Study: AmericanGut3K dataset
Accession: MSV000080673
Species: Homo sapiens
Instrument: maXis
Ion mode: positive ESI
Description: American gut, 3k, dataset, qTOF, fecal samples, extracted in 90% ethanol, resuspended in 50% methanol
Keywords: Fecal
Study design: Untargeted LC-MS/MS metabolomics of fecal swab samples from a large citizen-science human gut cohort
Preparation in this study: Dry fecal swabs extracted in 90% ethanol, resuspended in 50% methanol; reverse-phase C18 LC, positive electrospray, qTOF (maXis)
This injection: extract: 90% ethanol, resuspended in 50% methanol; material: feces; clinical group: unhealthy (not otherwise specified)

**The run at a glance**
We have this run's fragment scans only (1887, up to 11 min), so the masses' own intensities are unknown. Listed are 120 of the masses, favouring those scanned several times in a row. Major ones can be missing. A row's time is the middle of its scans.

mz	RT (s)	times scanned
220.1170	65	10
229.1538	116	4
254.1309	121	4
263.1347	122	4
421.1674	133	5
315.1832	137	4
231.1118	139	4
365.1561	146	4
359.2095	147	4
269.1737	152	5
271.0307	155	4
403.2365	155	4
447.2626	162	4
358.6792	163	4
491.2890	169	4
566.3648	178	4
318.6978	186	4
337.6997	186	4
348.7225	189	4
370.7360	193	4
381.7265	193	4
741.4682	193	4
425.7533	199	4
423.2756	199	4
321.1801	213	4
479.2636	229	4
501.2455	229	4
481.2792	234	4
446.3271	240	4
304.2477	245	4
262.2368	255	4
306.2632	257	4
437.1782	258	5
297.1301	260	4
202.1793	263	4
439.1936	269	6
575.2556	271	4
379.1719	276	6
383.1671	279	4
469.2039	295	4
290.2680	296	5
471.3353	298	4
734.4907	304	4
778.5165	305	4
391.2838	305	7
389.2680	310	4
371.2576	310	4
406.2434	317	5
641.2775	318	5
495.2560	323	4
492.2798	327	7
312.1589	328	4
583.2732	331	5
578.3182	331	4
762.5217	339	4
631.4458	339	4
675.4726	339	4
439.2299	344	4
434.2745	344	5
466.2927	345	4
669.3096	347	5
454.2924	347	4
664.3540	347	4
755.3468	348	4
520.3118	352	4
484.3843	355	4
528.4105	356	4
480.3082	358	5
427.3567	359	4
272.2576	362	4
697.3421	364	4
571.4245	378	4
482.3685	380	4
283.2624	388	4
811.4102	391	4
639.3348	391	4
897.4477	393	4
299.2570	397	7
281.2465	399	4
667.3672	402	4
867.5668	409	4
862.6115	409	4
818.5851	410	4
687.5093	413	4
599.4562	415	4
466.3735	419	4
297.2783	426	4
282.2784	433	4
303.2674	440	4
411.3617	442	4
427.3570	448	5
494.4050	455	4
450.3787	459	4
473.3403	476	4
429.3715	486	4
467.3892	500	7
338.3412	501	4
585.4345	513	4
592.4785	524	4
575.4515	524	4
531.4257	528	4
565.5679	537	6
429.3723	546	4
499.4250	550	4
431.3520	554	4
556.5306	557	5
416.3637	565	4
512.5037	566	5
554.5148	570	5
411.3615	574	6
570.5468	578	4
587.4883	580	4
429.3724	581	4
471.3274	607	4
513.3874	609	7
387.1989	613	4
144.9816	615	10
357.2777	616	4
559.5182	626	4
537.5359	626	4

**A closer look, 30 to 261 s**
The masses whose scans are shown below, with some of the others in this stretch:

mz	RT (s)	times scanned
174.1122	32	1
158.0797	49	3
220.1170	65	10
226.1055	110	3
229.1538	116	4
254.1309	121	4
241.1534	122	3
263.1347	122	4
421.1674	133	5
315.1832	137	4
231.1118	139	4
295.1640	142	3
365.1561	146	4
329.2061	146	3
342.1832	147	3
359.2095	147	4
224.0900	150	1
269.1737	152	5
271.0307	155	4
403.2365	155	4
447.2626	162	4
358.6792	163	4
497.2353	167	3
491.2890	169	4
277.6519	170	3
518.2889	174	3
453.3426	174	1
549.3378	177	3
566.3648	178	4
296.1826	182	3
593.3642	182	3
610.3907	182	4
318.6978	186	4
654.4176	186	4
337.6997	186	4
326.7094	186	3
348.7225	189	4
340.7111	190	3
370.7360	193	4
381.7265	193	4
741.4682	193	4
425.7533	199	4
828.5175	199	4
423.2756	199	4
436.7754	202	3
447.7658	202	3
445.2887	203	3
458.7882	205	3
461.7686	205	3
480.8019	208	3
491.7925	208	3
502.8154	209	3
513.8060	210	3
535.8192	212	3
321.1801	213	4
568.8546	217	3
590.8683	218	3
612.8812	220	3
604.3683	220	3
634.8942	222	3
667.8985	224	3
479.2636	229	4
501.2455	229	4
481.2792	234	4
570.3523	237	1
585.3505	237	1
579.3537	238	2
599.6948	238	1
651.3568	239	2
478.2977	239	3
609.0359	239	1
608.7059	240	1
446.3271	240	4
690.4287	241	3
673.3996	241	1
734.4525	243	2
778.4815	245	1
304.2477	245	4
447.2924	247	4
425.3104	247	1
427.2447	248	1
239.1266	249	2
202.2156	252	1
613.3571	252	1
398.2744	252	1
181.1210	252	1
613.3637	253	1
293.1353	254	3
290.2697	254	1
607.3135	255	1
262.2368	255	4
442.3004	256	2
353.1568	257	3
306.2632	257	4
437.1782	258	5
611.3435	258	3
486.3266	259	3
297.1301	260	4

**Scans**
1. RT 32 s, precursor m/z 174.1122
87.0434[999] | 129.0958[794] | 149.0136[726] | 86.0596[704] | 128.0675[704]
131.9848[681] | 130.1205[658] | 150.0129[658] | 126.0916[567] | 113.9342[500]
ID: Likely formula C8H15NO3 ([M+H]+, ion C8H16NO3+).

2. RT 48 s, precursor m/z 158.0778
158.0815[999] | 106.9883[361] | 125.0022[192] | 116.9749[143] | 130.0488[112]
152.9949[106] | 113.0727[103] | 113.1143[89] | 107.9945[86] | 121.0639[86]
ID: No confident formula. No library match.

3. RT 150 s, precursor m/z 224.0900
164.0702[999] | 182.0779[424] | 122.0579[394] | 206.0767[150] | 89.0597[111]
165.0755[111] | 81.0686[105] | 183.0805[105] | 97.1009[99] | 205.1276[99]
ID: Likely formula C11H13NO4 ([M+H]+, ion C11H14NO4+). This scan alone may not settle the call. Estimated probability 0.71.
Fragment ions: 89.0597 C4H9O2+; 164.0702 C9H10NO2+

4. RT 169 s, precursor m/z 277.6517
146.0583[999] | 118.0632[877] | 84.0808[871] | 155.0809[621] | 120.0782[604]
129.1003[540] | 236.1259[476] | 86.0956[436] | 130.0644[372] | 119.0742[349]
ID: No confident formula. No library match.

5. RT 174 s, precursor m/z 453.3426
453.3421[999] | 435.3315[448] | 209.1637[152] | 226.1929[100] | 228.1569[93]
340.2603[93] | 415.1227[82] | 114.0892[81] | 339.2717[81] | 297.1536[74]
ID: The ion is C24H45N4O4+. Estimated probability 0.92. Likely class: Lactams. This scan alone may not settle the call.
Fragment ions: 209.1637 C12H21N2O+; 297.1536 C13H21N4O4+; 435.3315 C24H43N4O3+; 453.3421 precursor

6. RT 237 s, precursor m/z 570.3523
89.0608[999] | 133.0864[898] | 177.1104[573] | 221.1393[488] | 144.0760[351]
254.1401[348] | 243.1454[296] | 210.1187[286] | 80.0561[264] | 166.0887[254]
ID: Tentative composition C26H52NO12+. This scan alone may not settle the call.

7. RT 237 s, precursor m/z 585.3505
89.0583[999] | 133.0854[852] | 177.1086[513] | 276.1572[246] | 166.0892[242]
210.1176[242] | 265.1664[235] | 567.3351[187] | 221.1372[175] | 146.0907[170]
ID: Tentative composition C27H53O13+. This scan alone may not settle the call.

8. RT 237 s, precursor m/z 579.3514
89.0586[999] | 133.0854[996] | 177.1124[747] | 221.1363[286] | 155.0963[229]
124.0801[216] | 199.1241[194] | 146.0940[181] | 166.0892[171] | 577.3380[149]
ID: Tentative composition C32H51O9+. This scan alone may not settle the call. Estimated probability 0.82.

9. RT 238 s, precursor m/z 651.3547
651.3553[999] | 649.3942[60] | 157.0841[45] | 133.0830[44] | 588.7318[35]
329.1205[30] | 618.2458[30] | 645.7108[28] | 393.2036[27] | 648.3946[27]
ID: Tentative composition C29H56NaO14+. This ion alone may not settle the call.

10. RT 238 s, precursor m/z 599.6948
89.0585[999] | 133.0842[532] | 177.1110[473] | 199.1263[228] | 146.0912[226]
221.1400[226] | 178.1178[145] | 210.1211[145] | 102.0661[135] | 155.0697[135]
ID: Fragments with one fitting formula: 146.0912 C5H12N3O2+, 89.0585 C4H9O2+. Often a marker: 89.0585 (polyethylene glycol unit); isomers are possible. No confident formula. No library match.

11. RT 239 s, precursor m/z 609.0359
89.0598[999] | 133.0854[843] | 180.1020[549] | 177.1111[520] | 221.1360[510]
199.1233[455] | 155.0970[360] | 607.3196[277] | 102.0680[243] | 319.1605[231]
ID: Fragments with one fitting formula: 89.0598 C4H9O2+. Often a marker: 89.0598 (polyethylene glycol unit); isomers are possible. No confident formula. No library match.

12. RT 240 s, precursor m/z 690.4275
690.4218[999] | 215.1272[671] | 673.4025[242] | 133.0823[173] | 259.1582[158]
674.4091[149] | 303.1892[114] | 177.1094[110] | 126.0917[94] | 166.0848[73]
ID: Likely formula C31H60O15 ([M+NH4]+, ion C31H64NO15+). This scan alone may not settle the call. Estimated probability 0.81.
Fragment ions: 166.0848 C9H12NO2+; 215.1272 C11H19O4+; 673.4025 C31H61O15+; 690.4218 precursor
Candidates for C31H60O15 [M+NH4]+, with the chance of each: O=C(O)CCCCCCCC(=O)OCCOCCOCCOCCOCCOCCOCCOCCOCCOCCOCCO (in silico): 16%; other: 84%

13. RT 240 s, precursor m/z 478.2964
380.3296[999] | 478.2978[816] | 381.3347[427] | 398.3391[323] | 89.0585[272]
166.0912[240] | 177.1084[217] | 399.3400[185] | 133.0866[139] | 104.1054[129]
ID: Tentative composition C27H44NO4S+. This scan alone may not settle the call. Estimated probability 0.86.
Fragment ions: 380.3296 C27H42N+; 398.3391 C27H44NO+; 478.2978 precursor

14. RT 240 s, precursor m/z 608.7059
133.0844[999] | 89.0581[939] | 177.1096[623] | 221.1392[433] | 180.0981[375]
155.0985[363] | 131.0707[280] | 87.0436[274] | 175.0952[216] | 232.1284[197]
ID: Fragments with one fitting formula: 131.0707 C6H11O3+, 87.0436 C4H7O2+. No confident formula. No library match.

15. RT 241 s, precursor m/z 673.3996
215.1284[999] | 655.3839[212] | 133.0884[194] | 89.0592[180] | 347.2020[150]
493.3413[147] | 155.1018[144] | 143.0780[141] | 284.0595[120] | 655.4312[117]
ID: Elutes with scan 12, and the two masses fit one molecule, C31H60O15, as [M+NH4]+ there and [M+H]+ here. That would make the ion C31H61O15+.

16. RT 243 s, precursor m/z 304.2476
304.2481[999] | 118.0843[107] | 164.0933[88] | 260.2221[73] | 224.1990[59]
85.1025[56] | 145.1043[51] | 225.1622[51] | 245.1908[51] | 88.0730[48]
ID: Tentative composition C16H34NO4+. This scan alone may not settle the call.

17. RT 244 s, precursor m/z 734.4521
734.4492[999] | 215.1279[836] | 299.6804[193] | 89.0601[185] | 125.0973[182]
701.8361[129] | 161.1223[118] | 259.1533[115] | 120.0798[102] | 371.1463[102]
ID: Likely formula C33H64O16 ([M+NH4]+, ion C33H68NO16+). This scan alone may not settle the call. Estimated probability 0.88.
Fragment ions: 89.0601 C4H9O2+; 215.1279 C11H19O4+; 259.1533 C13H23O5+; 371.1463 C21H23O6+; 734.4492 precursor
Candidates for C33H64O16 [M+NH4]+, with the chance of each: O=C(O)CCCCCCCC(=O)OCCOCCOCCOCCOCCOCCOCCOCCOCCOCCOCCOCCO (in silico): 16%; other: 84%

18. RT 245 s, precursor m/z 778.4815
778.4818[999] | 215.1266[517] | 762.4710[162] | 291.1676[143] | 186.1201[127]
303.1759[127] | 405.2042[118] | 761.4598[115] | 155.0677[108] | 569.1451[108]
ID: Tentative composition C35H72NO17+. This scan alone may not settle the call.

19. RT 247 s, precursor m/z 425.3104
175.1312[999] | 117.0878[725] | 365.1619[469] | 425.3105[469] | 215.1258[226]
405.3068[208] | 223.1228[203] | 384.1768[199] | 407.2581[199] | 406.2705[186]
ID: Tentative composition C21H45O8+.

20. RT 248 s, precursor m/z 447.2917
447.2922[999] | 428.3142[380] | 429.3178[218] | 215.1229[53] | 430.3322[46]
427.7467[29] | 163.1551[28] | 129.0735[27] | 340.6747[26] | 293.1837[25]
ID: Tentative composition C21H44NaO8+. This ion alone may not settle the call.

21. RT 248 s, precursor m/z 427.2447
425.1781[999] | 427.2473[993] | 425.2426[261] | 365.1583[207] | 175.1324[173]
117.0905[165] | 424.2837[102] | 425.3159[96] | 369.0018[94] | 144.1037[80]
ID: Tentative composition C26H35O5+. This scan alone may not settle the call.

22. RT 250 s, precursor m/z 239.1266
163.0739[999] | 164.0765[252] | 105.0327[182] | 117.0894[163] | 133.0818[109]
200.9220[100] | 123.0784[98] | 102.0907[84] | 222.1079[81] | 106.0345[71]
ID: Tentative composition C13H19O4+. This scan alone may not settle the call.

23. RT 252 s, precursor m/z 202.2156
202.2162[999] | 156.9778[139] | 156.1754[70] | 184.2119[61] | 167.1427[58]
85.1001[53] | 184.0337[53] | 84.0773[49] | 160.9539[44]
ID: The ion is C12H28NO+. This scan alone may not settle the call.

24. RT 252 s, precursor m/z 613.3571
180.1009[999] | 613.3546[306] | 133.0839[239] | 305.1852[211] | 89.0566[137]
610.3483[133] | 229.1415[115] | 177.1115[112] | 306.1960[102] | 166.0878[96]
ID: Tentative composition C33H49N4O7+. This scan alone may not settle the call. Estimated probability 0.73.
Fragment ions: 180.1009 C10H14NO2+; 305.1852 C17H25N2O3+; 306.1960 C20H24N3+; 613.3546 precursor

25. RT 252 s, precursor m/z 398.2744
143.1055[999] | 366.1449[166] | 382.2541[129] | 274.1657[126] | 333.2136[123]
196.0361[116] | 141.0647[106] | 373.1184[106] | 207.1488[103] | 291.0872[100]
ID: Tentative composition C18H40NO8+. This scan alone may not settle the call. Estimated probability 0.82.
Fragment ions: 143.1055 C8H15O2+

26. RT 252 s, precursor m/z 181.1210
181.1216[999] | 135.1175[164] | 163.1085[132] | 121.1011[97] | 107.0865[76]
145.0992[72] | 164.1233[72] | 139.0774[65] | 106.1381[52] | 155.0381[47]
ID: Tentative composition C11H17O2+. This scan alone may not settle the call.

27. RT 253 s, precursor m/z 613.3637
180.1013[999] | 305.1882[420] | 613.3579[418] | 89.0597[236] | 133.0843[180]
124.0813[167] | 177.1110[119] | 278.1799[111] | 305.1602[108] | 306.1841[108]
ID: Tentative composition C33H49N4O7+. This scan alone may not settle the call. Estimated probability 0.59.
Fragment ions: 180.1013 C10H14NO2+; 305.1882 C22H25O+; 306.1841 C21H24NO+; 613.3579 precursor

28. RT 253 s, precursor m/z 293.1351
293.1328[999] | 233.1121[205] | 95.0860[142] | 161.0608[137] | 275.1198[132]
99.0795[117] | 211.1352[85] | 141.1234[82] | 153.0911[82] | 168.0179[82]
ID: Fragments with one fitting formula: 95.0860 C7H11+. No confident formula. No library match.

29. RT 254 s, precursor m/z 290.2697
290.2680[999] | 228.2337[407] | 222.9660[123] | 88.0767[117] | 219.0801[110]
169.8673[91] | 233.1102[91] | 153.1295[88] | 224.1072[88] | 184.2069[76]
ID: Tentative composition C16H36NO3+. This scan alone may not settle the call.

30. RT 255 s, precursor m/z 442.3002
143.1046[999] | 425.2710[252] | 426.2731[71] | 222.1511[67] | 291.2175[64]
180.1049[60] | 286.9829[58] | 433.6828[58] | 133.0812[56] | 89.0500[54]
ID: Tentative composition C20H44NO9+. This ion alone may not settle the call. Much of the strong signal is not assigned to this ion.

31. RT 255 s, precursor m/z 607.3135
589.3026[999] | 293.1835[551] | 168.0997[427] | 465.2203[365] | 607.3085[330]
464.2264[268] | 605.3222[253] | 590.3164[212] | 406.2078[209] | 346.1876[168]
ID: Likely formula C33H42N4O7 ([M+H]+, ion C33H43N4O7+). Estimated probability 0.86. Likely class: Tetrapyrroles and derivatives. This scan alone may not settle the call.
Fragment ions: 168.0997 C7H12N4O+•; 293.1835 C16H25N2O3+; 406.2078 C21H30N2O6+•; 464.2264 C22H32N4O7+•; 589.3026 C33H41N4O6+; 607.3085 precursor

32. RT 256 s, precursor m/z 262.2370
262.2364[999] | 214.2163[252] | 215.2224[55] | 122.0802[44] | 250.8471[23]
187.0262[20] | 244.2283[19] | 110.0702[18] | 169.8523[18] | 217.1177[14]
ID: Tentative composition C14H32NO3+. Estimated probability 0.73.
Fragment ions: 122.0802 C4H12NO3+; 214.2163 C13H28NO+; 262.2364 precursor

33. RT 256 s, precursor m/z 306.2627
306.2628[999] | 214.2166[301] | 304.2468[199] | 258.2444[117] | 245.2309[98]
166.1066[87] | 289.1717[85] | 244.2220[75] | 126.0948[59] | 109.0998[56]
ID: Tentative composition C16H36NO4+. This scan alone may not settle the call.

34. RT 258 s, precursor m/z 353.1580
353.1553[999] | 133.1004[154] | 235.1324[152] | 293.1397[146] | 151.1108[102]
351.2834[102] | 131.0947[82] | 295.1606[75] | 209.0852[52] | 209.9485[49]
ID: Tentative composition C16H26NaO7+. This scan alone may not settle the call.

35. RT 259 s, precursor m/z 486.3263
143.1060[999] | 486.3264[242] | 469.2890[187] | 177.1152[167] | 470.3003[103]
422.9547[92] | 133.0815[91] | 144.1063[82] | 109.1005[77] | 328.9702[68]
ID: Likely formula C22H44O10 ([M+NH4]+, ion C22H48NO10+). This scan alone may not settle the call. Estimated probability 0.91.
Fragment ions: 109.1005 C8H13+; 143.1060 C8H15O2+; 177.1152 C11H15NO+•; 486.3264 precursor
Candidates for C22H44O10 [M+NH4]+, with the chance of each: CCCCCC(=O)OCCOCCOCCOCCOCCOCCOCCOCCO: 41%; other: 59%

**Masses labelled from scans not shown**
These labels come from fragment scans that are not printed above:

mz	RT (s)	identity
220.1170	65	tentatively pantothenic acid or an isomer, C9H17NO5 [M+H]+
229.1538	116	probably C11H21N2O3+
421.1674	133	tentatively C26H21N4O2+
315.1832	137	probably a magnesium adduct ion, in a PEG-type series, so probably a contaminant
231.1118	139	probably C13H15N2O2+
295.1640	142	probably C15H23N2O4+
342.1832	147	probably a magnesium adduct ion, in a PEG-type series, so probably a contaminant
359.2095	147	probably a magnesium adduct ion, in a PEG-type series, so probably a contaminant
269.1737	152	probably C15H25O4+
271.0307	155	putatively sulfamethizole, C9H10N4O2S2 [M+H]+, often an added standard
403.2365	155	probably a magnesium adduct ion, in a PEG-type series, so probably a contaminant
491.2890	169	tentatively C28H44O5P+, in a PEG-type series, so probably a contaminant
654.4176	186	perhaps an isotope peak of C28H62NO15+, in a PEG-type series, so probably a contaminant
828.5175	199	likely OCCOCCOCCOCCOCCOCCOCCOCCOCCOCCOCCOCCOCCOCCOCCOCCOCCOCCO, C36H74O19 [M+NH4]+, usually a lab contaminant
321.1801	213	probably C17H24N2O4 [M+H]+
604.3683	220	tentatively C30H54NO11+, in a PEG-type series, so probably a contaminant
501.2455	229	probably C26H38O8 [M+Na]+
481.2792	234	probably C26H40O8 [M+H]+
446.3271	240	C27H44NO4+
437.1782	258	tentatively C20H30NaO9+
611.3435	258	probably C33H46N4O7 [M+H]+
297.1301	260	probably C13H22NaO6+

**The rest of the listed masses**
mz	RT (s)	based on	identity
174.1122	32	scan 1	probably C8H15NO3 [M+H]+
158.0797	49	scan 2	no label
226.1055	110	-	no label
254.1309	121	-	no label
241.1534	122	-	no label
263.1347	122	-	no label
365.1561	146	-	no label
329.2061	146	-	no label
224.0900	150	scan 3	probably C11H13NO4 [M+H]+
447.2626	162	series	probably a PEG-type polymer or detergent, one of a series 44.026 Da apart in neutral mass
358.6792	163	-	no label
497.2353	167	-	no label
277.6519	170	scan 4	no label
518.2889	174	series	probably a PEG-type polymer or detergent, one of a series 44.026 Da apart in neutral mass
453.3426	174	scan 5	probably C24H45N4O4+
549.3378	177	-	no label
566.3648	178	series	probably a PEG-type polymer or detergent, one of a series 44.026 Da apart in neutral mass
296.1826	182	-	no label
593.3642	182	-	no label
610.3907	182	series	probably a PEG-type polymer or detergent, one of a series 44.026 Da apart in neutral mass
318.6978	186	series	probably a PEG-type polymer or detergent, one of a series 44.026 Da apart in neutral mass
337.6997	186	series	probably a PEG-type polymer or detergent, one of a series 44.026 Da apart in neutral mass
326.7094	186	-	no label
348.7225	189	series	probably a PEG-type polymer or detergent, one of a series 44.026 Da apart in neutral mass
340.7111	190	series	probably a PEG-type polymer or detergent, one of a series 44.026 Da apart in neutral mass
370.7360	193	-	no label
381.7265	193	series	probably a PEG-type polymer or detergent, one of a series 44.026 Da apart in neutral mass
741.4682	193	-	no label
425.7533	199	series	probably a PEG-type polymer or detergent, one of a series 44.026 Da apart in neutral mass
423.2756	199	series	probably a PEG-type polymer or detergent, one of a series 44.026 Da apart in neutral mass
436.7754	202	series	probably a PEG-type polymer or detergent, one of a series 44.026 Da apart in neutral mass
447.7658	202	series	probably a PEG-type polymer or detergent, one of a series 44.026 Da apart in neutral mass
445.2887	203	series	probably a PEG-type polymer or detergent, one of a series 44.026 Da apart in neutral mass
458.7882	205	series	probably a PEG-type polymer or detergent, one of a series 44.026 Da apart in neutral mass
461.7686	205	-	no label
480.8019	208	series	probably a PEG-type polymer or detergent, one of a series 44.026 Da apart in neutral mass
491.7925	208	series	probably a PEG-type polymer or detergent, one of a series 44.026 Da apart in neutral mass
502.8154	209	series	probably a PEG-type polymer or detergent, one of a series 44.026 Da apart in neutral mass
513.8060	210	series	probably a PEG-type polymer or detergent, one of a series 44.026 Da apart in neutral mass
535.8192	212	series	probably a PEG-type polymer or detergent, one of a series 44.026 Da apart in neutral mass
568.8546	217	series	probably a PEG-type polymer or detergent, one of a series 44.026 Da apart in neutral mass
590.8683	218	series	probably a PEG-type polymer or detergent, one of a series 44.026 Da apart in neutral mass
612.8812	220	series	probably a PEG-type polymer or detergent, one of a series 44.026 Da apart in neutral mass
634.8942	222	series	probably a PEG-type polymer or detergent, one of a series 44.026 Da apart in neutral mass
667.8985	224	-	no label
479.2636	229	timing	probably [M+H]+ of the molecule that gives 501.2455 (C26H38O8)
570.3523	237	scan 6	tentatively C26H52NO12+
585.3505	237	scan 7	tentatively C27H53O13+
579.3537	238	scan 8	tentatively C32H51O9+, in a PEG-type series, so probably a contaminant
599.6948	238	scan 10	no label
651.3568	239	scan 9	tentatively C29H56NaO14+
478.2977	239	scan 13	tentatively C27H44NO4S+
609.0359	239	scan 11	no label
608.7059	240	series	probably a PEG-type polymer or detergent, one of a series 44.026 Da apart in neutral mass
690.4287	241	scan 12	probably C31H60O15 [M+NH4]+
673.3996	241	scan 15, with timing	probably [M+H]+ of the molecule that gives 690.4287 (C31H60O15)
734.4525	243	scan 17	probably C33H64O16 [M+NH4]+
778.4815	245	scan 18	tentatively C35H72NO17+
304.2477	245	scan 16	tentatively C16H34NO4+
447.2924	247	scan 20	tentatively C21H44NaO8+
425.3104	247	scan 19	tentatively C21H45O8+
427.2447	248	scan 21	tentatively C26H35O5+
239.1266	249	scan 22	tentatively C13H19O4+
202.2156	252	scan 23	probably C12H28NO+
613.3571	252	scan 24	tentatively C33H49N4O7+
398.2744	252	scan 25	tentatively C18H40NO8+, in a PEG-type series, so probably a contaminant
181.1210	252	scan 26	tentatively C11H17O2+
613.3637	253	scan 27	tentatively C33H49N4O7+
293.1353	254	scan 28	no label
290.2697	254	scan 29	tentatively C16H36NO3+
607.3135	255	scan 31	probably C33H42N4O7 [M+H]+
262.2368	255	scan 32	tentatively C14H32NO3+
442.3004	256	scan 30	tentatively C20H44NO9+ (the spectrum may be mixed), in a PEG-type series, so probably a contaminant
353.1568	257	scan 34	tentatively C16H26NaO7+
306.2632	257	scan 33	tentatively C16H36NO4+
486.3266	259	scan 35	probably C22H44O10 [M+NH4]+, in a PEG-type series, so probably a contaminant

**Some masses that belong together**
- At 229 s, 2 masses probably come from one molecule, C26H38O8: 501.2455 [M+Na]+ and 479.2636 [M+H]+.
- At 241 s, 2 masses probably come from one molecule, C31H60O15: 690.4287 [M+NH4]+ and 673.3996 [M+H]+.